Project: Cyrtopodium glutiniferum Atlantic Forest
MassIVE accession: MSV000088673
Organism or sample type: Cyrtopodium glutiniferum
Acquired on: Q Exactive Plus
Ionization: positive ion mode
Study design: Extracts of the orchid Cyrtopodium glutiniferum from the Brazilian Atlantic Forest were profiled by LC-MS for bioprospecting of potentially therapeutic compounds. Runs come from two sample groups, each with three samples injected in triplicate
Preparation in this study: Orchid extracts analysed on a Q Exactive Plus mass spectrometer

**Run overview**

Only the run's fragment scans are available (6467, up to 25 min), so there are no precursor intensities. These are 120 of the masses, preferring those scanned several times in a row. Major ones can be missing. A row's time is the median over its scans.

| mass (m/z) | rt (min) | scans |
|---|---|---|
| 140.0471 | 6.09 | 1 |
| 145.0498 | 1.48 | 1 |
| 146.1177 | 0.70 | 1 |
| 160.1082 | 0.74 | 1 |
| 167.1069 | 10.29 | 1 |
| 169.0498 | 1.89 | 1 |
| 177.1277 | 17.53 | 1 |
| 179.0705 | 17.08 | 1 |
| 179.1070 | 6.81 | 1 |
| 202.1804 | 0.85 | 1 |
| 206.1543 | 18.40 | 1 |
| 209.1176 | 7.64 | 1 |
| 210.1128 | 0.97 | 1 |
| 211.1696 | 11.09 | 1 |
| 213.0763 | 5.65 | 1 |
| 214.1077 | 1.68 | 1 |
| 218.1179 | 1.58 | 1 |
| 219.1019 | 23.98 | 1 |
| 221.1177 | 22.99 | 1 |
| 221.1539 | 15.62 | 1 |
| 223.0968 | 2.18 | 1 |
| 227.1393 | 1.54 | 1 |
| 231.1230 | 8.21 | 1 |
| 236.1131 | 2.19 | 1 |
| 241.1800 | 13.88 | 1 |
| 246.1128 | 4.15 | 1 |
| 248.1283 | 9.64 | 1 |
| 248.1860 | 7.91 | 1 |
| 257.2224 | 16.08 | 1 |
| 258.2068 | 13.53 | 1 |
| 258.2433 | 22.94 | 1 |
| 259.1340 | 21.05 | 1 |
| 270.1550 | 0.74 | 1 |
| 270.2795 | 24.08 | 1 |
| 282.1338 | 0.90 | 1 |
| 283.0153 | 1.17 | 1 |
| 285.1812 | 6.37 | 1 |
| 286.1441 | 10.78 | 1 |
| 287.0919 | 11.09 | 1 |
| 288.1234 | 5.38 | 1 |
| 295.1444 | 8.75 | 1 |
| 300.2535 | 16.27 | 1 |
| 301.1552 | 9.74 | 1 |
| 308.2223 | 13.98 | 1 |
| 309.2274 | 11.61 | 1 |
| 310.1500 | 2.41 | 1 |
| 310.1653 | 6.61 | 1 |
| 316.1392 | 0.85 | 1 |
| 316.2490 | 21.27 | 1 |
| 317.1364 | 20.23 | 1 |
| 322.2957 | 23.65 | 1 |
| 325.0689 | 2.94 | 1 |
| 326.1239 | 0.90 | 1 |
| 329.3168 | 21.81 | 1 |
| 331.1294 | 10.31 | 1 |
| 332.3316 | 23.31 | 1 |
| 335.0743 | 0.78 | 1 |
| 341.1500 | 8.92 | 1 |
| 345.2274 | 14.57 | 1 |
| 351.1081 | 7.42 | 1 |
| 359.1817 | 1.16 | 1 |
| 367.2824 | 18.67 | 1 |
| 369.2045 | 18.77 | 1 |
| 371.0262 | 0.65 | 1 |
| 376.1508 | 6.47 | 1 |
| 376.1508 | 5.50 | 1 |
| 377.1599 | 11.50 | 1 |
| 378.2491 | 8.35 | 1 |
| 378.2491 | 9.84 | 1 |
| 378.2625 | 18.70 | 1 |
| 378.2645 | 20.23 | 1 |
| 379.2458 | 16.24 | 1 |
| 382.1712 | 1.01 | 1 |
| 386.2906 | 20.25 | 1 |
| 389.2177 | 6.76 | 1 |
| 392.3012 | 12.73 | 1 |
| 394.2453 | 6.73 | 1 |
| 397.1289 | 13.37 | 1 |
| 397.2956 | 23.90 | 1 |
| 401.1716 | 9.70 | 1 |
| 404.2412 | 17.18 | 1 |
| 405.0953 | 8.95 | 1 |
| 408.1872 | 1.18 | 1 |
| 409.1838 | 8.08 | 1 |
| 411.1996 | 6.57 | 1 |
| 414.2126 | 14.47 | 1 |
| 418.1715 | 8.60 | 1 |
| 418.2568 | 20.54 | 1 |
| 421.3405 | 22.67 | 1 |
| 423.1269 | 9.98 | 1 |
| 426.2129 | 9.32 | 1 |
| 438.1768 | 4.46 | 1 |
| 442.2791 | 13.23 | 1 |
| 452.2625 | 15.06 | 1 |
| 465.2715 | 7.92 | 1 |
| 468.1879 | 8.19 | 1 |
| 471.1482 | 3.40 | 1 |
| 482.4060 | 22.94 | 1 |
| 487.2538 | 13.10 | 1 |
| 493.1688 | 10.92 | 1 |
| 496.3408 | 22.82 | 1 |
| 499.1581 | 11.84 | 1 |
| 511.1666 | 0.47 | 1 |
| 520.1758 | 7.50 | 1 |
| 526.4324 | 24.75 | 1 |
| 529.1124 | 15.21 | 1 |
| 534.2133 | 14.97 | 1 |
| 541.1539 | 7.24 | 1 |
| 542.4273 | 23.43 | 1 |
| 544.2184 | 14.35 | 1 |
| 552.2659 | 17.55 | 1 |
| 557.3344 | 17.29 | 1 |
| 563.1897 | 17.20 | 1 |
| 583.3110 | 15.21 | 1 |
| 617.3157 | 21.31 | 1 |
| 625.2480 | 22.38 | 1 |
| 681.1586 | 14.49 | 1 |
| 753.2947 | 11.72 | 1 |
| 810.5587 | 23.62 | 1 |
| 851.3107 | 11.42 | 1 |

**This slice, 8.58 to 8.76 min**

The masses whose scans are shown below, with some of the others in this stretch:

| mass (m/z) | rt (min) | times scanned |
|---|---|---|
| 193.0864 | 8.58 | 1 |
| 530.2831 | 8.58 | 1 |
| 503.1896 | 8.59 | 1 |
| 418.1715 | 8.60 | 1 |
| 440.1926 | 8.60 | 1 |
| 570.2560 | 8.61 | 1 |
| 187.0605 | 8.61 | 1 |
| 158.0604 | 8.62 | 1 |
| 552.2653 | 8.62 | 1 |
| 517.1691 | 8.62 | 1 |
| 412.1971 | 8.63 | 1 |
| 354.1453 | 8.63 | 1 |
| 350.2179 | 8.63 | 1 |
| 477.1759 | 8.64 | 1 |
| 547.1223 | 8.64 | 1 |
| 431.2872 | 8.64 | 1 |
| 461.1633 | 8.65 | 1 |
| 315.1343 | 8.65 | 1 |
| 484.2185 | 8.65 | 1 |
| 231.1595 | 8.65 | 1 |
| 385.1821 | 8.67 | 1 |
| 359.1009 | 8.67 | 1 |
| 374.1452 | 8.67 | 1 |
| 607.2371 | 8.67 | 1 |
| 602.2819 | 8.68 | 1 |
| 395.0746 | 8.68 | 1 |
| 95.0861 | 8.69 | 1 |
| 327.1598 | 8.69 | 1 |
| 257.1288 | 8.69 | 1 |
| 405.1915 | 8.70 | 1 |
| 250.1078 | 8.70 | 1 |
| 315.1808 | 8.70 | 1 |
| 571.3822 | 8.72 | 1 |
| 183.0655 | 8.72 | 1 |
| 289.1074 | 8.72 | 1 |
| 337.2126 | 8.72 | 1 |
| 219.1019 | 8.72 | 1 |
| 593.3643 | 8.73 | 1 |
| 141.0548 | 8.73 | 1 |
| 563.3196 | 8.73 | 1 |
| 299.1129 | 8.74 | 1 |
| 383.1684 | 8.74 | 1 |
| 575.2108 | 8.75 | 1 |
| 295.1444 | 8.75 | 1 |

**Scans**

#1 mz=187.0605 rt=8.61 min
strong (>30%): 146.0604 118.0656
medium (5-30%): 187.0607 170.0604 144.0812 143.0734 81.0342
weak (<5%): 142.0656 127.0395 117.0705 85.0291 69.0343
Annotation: Composition C8H11O5+; not identified further. This scan alone may not settle the call. Much of the strong signal is not assigned to this ion.

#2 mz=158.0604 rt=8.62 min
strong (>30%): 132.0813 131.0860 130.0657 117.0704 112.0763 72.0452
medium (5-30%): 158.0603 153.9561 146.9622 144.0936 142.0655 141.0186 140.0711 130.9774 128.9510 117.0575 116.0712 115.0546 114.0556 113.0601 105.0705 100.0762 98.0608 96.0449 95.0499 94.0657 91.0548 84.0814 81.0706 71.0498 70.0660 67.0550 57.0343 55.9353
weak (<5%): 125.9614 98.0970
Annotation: Ion formula probably C10H8NO+.

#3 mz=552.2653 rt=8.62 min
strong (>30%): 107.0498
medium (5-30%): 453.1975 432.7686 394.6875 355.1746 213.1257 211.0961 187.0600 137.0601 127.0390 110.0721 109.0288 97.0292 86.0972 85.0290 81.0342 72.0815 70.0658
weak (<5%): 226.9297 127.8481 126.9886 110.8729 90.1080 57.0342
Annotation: Small ions: 110.0721 C5H8N3+, 109.0288 C6H5O2+, 107.0498 C7H7O+, 97.0292 C5H5O2+, 86.0972 C5H12N+, 85.0290 C4H5O2+, 81.0342 C5H5O+, 72.0815 C4H10N+, 70.0658 C4H8N+. Commonly read as 86.0972 (leucine or isoleucine immonium), 70.0658 (proline immonium), though other structures fit. Formula: undetermined. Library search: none.

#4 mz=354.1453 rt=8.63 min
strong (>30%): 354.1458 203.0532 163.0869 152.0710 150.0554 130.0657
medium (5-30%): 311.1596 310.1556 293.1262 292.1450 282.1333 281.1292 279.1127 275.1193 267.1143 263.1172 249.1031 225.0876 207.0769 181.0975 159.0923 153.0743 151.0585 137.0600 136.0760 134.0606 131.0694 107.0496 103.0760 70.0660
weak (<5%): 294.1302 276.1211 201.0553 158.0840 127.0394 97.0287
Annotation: Ion C19H20N3O4+, likely [M+H]+ of C19H19N3O4; structure open. (p = 0.84).
Annotated peaks:
- 70.0660 C4H8N+
- 97.0287 C5H5O2+
- 103.0760 C5H11O2+
- 107.0496 C7H7O+
- 127.0394 C6H7O3+
- 130.0657 C9H8N+
- 134.0606 C8H8NO+
- 136.0760 C8H10NO+
- 137.0600 C8H9O2+
- 150.0554 C8H8NO2+
- 152.0710 C8H10NO2+
- 159.0923 C10H11N2+
- 163.0869 C9H11N2O+
- 181.0975 C9H13N2O2+
- 201.0553 C12H9O3+
- 207.0769 C10H11N2O3+
- 225.0876 C10H13N2O4+
- 249.1031 C16H13N2O+
- 263.1172 C14H17NO4+•
- 267.1143 C16H15N2O2+
- 275.1193 C18H15N2O+
- 281.1292 C17H17N2O2+
- 292.1450 C18H18N3O+
- 310.1556 C18H20N3O2+
- 354.1458 precursor
Structure candidates for C19H19N3O4 [M+H]+, most likely first:
- Cc1ncc(CO)c(C2NC(C(=O)O)Cc3c2[nH]c2ccccc32)c1O (0.27)
- Cc1ncc(CO)c(C=NC(Cc2c[nH]c3ccccc23)C(=O)O)c1O (0.09)
- O=C(O)C1=CC(=CC=NC(Cc2c[nH]c3ccccc23)C(=O)O)CCN1 (0.03)
- something else (0.61)

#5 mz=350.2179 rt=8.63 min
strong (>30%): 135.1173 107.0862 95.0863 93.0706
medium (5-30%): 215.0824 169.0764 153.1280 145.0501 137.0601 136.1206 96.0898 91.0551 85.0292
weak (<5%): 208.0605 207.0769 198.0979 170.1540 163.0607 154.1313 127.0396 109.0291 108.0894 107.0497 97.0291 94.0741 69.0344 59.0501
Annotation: Ion C16H32NO7+, likely [M+NH4]+ of C16H28O7; structure open. (p = 0.96). Likely class: Prenol lipids.
Annotated peaks:
- 85.0292 C4H5O2+
- 91.0551 C7H7+
- 93.0706 C7H9+
- 95.0863 C7H11+
- 107.0862 C8H11+
- 127.0396 C6H7O3+
- 135.1173 C10H15+
- 137.0601 C8H9O2+
- 145.0501 C6H9O4+
- 153.1280 C10H17O+
Structure candidates for C16H28O7 [M+NH4]+, most likely first:
- CC(C)C1(OC2OC(CO)C(O)C(O)C2O)CC=C(CO)CC1 (0.05)
- CC(C)=CCC(O)C(C)=CCOC1OC(CO)C(O)C(O)C1O (0.05)
- something else (0.90)

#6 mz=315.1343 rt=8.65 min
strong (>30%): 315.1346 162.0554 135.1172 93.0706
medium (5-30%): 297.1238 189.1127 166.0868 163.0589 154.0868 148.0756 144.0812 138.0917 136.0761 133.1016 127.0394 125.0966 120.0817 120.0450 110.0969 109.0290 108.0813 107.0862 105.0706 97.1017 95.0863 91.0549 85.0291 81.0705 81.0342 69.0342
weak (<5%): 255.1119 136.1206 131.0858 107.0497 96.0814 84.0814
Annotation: Ion formula probably C17H19N2O4+. (p = 0.77).
Annotated peaks:
- 69.0342 C4H5O+
- 81.0342 C5H5O+
- 81.0705 C6H9+
- 85.0291 C4H5O2+
- 91.0549 C7H7+
- 93.0706 C7H9+
- 95.0863 C7H11+
- 96.0814 C6H10N+
- 97.1017 C7H13+
- 105.0706 C8H9+
- 107.0497 C7H7O+
- 107.0862 C8H11+
- 108.0813 C7H10N+
- 109.0290 C6H5O2+
- 110.0969 C7H12N+
- 120.0450 C7H6NO+
- 120.0817 C8H10N+
- 125.0966 C8H13O+
- 127.0394 C6H7O3+
- 131.0858 C10H11+
- 133.1016 C10H13+
- 135.1172 C10H15+
- 136.0761 C8H10NO+
- 138.0917 C8H12NO+
- 144.0812 C10H10N+
- 148.0756 C9H10NO+
- 154.0868 C8H12NO2+
- 162.0554 C9H8NO2+
- 166.0868 C9H12NO2+
- 297.1238 C17H17N2O3+
- 315.1346 precursor

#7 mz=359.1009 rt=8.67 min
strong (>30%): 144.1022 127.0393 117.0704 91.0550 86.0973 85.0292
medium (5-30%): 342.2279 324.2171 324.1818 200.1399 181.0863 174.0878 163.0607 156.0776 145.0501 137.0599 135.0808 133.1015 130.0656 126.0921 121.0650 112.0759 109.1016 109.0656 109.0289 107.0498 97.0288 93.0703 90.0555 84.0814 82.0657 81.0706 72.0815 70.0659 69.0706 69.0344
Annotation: Small ions: 174.0878 C6H12N3O3+, 163.0607 C6H11O5+, 156.0776 C6H10N3O2+, 145.0501 C6H9O4+, 144.1022 C7H14NO2+, 135.0808 C9H11O+, 133.1015 C10H13+, 130.0656 C9H8N+, 127.0393 C6H7O3+, 126.0921 C7H12NO+, 121.0650 C8H9O+, 117.0704 C9H9+, 112.0759 C6H10NO+, 109.1016 C8H13+, 109.0656 C7H9O+, 109.0289 C6H5O2+, 107.0498 C7H7O+, 97.0288 C5H5O2+, 93.0703 C7H9+, 91.0550 C7H7+, 90.0555 C3H8NO2+, 86.0973 C5H12N+, 85.0292 C4H5O2+, 84.0814 C5H10N+, 82.0657 C5H8N+, 81.0706 C6H9+, 72.0815 C4H10N+, 70.0659 C4H8N+, 69.0706 C5H9+. Commonly read as 91.0550 (benzyl or tropylium), 86.0973 (leucine or isoleucine immonium), 70.0659 (proline immonium), though other structures fit. Ranked ion formulas (unconfirmed): C14H20N2O7P+, score 0.16; C15H20ClN2O6+, score 0.14. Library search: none.

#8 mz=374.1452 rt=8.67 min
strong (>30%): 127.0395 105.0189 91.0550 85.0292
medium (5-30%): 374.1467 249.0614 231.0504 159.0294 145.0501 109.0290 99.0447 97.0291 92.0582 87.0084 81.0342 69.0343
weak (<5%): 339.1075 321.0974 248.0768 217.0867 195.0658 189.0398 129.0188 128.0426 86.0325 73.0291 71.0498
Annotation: Level 3: related to the [M+NH4]+ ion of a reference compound, Cc1cc(OC2OC(COC(=O)CC(=O)O)C(O)C(O)C2O)c(C(C)C)cc1O, with -C3H6O (-58.0419 Da). Likely C16H20O9, observed as [M+NH4]+. The formula is firmer than the structure.
Annotated peaks:
- 69.0343 C4H5O+
- 71.0498 C4H7O+
- 73.0291 C3H5O2+
- 81.0342 C5H5O+
- 85.0292 C4H5O2+
- 87.0084 C3H3O3+
- 91.0550 C7H7+
- 97.0291 C5H5O2+
- 99.0447 C5H7O2+
- 105.0189 C3H5O4+
- 109.0290 C6H5O2+
- 127.0395 C6H7O3+
- 129.0188 C5H5O4+
- 145.0501 C6H9O4+
- 159.0294 C6H7O5+
- 189.0398 C7H9O6+
- 231.0504 C9H11O7+
- 374.1467 precursor

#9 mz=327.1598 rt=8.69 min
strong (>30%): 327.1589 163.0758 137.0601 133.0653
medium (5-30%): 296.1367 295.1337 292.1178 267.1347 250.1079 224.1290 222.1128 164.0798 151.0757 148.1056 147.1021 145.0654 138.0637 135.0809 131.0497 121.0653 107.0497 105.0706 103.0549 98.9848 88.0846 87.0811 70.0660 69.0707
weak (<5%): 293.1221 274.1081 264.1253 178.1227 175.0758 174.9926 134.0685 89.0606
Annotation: Composition C20H23O4+; not identified further. (p = 0.99).
Annotated peaks:
- 69.0707 C5H9+
- 87.0811 C5H11O+
- 103.0549 C8H7+
- 105.0706 C8H9+
- 107.0497 C7H7O+
- 121.0653 C8H9O+
- 131.0497 C9H7O+
- 133.0653 C9H9O+
- 135.0809 C9H11O+
- 137.0601 C8H9O2+
- 145.0654 C10H9O+
- 147.1021 C7H15O3+
- 151.0757 C9H11O2+
- 163.0758 C10H11O2+
- 175.0758 C11H11O2+
- 295.1337 C19H19O3+
- 327.1589 precursor

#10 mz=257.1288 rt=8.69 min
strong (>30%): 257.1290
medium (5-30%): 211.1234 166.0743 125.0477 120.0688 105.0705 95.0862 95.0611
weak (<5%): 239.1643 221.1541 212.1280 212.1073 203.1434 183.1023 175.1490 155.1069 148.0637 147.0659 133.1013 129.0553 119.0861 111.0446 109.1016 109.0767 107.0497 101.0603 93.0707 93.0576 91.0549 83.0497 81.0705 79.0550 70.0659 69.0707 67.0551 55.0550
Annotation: Composition C15H17N2O2+; not identified further. (p = 0.95).
Annotated peaks:
- 55.0550 C4H7+
- 67.0551 C5H7+
- 69.0707 C5H9+
- 70.0659 C4H8N+
- 79.0550 C6H7+
- 81.0705 C6H9+
- 83.0497 C5H7O+
- 91.0549 C7H7+
- 93.0576 C6H7N+•
- 93.0707 C7H9+
- 95.0611 C5H7N2+
- 95.0862 C7H11+
- 101.0603 C5H9O2+
- 105.0705 C8H9+
- 107.0497 C7H7O+
- 109.0767 C6H9N2+
- 109.1016 C8H13+
- 111.0446 C6H7O2+
- 119.0861 C9H11+
- 120.0688 C7H8N2+•
- 125.0477 C6H7NO2+•
- 133.1013 C10H13+
- 148.0637 C8H8N2O+•
- 166.0743 C8H10N2O2+•
- 211.1234 C14H15N2+
- 212.1073 C14H14NO+
- 257.1290 precursor

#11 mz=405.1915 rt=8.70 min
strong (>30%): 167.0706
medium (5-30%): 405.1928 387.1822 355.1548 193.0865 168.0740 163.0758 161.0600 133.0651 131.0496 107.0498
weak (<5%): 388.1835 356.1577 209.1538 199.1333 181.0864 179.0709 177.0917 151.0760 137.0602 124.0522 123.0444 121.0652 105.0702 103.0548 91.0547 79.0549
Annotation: Composition C22H29O7+; not identified further. (p = 1.00).
Annotated peaks:
- 105.0702 C8H9+
- 107.0498 C7H7O+
- 131.0496 C9H7O+
- 133.0651 C9H9O+
- 137.0602 C8H9O2+
- 161.0600 C10H9O2+
- 163.0758 C10H11O2+
- 167.0706 C9H11O3+
- 193.0865 C11H13O3+
- 355.1548 C21H23O5+
- 387.1822 C22H27O6+
- 405.1928 precursor

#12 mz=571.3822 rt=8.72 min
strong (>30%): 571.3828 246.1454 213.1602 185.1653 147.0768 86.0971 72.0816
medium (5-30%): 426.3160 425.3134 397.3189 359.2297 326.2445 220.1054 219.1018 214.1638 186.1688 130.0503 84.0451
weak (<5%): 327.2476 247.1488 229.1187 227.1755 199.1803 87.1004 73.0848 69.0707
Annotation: Ion C27H51N6O7+, likely [M+H]+ of C27H50N6O7; structure open. (p = 0.99).
Annotated peaks:
- 72.0816 C4H10N+
- 84.0451 C4H6NO+
- 86.0971 C5H12N+
- 130.0503 C5H8NO3+
- 147.0768 C5H11N2O3+
- 185.1653 C10H21N2O+
- 213.1602 C11H21N2O2+
- 219.1018 C13H15O3+
- 220.1054 C6H14N5O4+
- 246.1454 C10H20N3O4+
- 326.2445 C17H32N3O3+
- 359.2297 C16H31N4O5+
- 397.3189 C21H41N4O3+
- 425.3134 C22H41N4O4+
- 571.3828 precursor

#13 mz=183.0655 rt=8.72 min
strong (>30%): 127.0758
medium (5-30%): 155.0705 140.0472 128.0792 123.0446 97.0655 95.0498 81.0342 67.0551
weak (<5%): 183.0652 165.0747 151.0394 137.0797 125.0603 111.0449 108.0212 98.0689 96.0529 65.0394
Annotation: Ion C9H11O4+, likely [M+H]+ of C9H10O4; structure open. (p = 0.81).
Annotated peaks:
- 67.0551 C5H7+
- 81.0342 C5H5O+
- 95.0498 C6H7O+
- 97.0655 C6H9O+
- 123.0446 C7H7O2+
- 125.0603 C7H9O2+
- 127.0758 C7H11O2+
- 155.0705 C8H11O3+
- 183.0652 precursor

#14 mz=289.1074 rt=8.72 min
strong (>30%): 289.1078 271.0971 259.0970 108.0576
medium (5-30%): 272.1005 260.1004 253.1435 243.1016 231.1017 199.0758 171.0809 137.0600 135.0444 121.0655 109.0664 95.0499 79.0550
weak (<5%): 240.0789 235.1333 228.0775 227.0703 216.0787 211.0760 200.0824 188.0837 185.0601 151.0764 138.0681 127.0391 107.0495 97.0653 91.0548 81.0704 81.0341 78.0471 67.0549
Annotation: Ion C16H17O5+, likely [M+H]+ of C16H16O5; structure open. (p = 0.96). Likely class: Benzene and substituted derivatives.
Annotated peaks:
- 79.0550 C6H7+
- 95.0499 C6H7O+
- 108.0576 C7H8O+•
- 121.0655 C8H9O+
- 135.0444 C8H7O2+
- 137.0600 C8H9O2+
- 171.0809 C12H11O+
- 199.0758 C13H11O2+
- 231.1017 C14H15O3+
- 259.0970 C15H15O4+
- 271.0971 C16H15O4+
- 289.1078 precursor

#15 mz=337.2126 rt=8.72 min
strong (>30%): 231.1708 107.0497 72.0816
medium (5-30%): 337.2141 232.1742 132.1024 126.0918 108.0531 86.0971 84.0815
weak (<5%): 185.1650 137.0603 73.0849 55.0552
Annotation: Ion C18H29N2O4+, likely [M+H]+ of C18H28N2O4; structure open. (p = 0.99).
Annotated peaks:
- 72.0816 C4H10N+
- 84.0815 C5H10N+
- 86.0971 C5H12N+
- 107.0497 C7H7O+
- 126.0918 C7H12NO+
- 132.1024 C6H14NO2+
- 231.1708 C11H23N2O3+
- 337.2141 precursor

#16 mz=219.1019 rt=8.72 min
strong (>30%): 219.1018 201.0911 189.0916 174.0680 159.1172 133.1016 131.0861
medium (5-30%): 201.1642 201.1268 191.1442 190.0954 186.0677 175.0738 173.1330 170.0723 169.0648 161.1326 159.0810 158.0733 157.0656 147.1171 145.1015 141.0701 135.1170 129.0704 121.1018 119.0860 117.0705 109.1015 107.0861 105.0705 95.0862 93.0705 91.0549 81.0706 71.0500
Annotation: Composition C13H15O3+; not identified further. (p = 1.00).
Annotated peaks:
- 71.0500 C4H7O+
- 81.0706 C6H9+
- 91.0549 C7H7+
- 93.0705 C7H9+
- 95.0862 C7H11+
- 105.0705 C8H9+
- 107.0861 C8H11+
- 117.0705 C9H9+
- 119.0860 C9H11+
- 121.1018 C9H13+
- 129.0704 C10H9+
- 131.0861 C10H11+
- 133.1016 C10H13+
- 135.1170 C10H15+
- 141.0701 C11H9+
- 145.1015 C11H13+
- 147.1171 C11H15+
- 157.0656 C11H9O+
- 158.0733 C11H10O+•
- 159.0810 C11H11O+
- 169.0648 C12H9O+
- 174.0680 C11H10O2+•
- 186.0677 C12H10O2+•
- 189.0916 C12H13O2+
- 201.0911 C13H13O2+
- 219.1018 precursor

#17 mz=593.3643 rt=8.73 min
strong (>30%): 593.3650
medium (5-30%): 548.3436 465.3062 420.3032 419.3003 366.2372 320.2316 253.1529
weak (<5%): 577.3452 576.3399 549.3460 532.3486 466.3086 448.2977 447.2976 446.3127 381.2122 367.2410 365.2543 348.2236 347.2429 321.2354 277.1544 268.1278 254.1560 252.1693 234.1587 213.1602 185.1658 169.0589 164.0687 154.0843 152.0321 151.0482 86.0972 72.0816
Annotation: Comes out with scan 12, and the two masses fit one molecule, C27H50N6O7, as [M+H]+ there and [M+Na]+ here. The ion is then C27H50N6NaO7+.
Annotated peaks:
- 72.0816 C4H10N+
- 86.0972 C5H12N+
- 151.0482 C5H8N2NaO2+
- 152.0321 C5H7NNaO3+
- 154.0843 C6H13NNaO2+
- 164.0687 C7H11NNaO2+
- 169.0589 C5H10N2NaO3+
- 185.1658 C10H21N2O+
- 253.1529 C11H22N2NaO3+
- 268.1278 C10H19N3NaO4+
- 348.2236 C12H31N5NaO5+
- 548.3436 C26H47N5NaO6+
- 576.3399 C27H47N5NaO7+
- 593.3650 precursor

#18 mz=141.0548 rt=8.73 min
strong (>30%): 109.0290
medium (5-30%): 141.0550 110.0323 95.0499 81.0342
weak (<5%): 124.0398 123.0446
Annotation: Ion C7H9O3+, likely [M+H]+ of C7H8O3; structure open. (p = 1.00).
Annotated peaks:
- 81.0342 C5H5O+
- 95.0499 C6H7O+
- 109.0290 C6H5O2+
- 141.0550 precursor
Structure candidates for C7H8O3 [M+H]+, most likely first:
- 3-Methoxycatechol, COc1cccc(O)c1O (0.38)
- 3-hydroxy-6-methoxycyclohexa-2,4-dien-1-one, COC1C=CC(O)=CC1=O (0.22)
- 2-methoxycyclohex-4-ene-1,3-dione, COC1C(=O)C=CCC1=O (0.14)
- 4-hydroxy-5-methoxycyclohexa-2,4-dien-1-one, COC1=C(O)C=CC(=O)C1 (0.09)
- 4-Methoxybenzene-1,2-diol, COc1ccc(O)c(O)c1 (0.04)
- something else (0.13)

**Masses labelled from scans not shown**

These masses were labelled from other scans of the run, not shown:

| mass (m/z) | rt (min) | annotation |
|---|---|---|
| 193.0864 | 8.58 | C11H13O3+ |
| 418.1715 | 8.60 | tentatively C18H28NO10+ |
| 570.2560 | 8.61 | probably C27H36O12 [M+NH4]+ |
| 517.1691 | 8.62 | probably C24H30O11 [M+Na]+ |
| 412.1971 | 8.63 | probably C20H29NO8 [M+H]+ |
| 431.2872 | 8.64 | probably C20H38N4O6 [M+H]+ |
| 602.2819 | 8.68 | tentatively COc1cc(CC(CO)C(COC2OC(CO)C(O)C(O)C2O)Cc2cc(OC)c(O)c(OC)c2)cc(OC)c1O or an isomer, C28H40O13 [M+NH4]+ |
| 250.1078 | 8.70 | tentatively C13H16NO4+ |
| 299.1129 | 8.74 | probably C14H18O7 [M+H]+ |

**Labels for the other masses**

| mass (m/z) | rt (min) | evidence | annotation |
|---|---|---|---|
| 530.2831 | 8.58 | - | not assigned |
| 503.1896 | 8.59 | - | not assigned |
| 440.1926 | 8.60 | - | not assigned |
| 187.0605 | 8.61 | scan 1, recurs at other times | probably C8H11O5+ (the spectrum may be mixed) (perhaps background, or a peak's tail) |
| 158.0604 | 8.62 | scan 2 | tentatively C10H8NO+ |
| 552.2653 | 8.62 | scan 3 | not assigned |
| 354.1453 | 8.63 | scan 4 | probably C19H19N3O4 [M+H]+ |
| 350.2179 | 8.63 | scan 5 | probably C16H28O7 [M+NH4]+ |
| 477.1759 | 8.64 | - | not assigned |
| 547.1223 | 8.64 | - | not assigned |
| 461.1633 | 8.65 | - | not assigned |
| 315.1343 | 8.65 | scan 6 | tentatively C17H19N2O4+ |
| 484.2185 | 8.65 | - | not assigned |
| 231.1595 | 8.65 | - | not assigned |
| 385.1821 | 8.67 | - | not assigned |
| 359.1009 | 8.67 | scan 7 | not assigned |
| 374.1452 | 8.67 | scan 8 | probably C16H20O9 [M+NH4]+ |
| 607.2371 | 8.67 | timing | probably [M+Na]+ of the molecule that gives 602.2819 (C28H40O13) |
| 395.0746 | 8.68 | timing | probably [M+K]+ of the molecule that gives 374.1452 (C16H20O9) |
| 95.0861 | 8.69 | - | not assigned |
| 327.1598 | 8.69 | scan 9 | C20H23O4+ |
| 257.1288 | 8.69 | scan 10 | C15H17N2O2+ |
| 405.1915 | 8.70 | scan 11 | C22H29O7+ |
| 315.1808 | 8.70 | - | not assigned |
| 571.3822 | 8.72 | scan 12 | probably C27H50N6O7 [M+H]+ |
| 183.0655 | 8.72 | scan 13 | probably C9H10O4 [M+H]+ |
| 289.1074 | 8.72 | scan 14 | probably C16H16O5 [M+H]+ |
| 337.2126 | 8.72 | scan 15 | probably C18H28N2O4 [M+H]+ |
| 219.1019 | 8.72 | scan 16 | C13H15O3+ |
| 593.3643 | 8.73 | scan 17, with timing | probably [M+Na]+ of the molecule that gives 571.3822 (C27H50N6O7) |
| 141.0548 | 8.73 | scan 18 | probably C7H8O3 [M+H]+ |
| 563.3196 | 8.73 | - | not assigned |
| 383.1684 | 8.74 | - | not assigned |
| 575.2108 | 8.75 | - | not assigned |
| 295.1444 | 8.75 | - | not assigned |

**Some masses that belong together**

- At 8.67 min, 2 masses probably come from one molecule, C16H20O9: 374.1452 [M+NH4]+ and 395.0746 [M+K]+.
- At 8.68 min, 2 masses probably come from one molecule, tentatively COc1cc(CC(CO)C(COC2OC(CO)C(O)C(O)C2O)Cc2cc(OC)c(O)c(OC)c2)cc(OC)c1O or an isomer (C28H40O13): 602.2819 [M+NH4]+ and 607.2371 [M+Na]+.
- At 8.72 min, 2 masses probably come from one molecule, C27H50N6O7: 571.3822 [M+H]+ and 593.3643 [M+Na]+.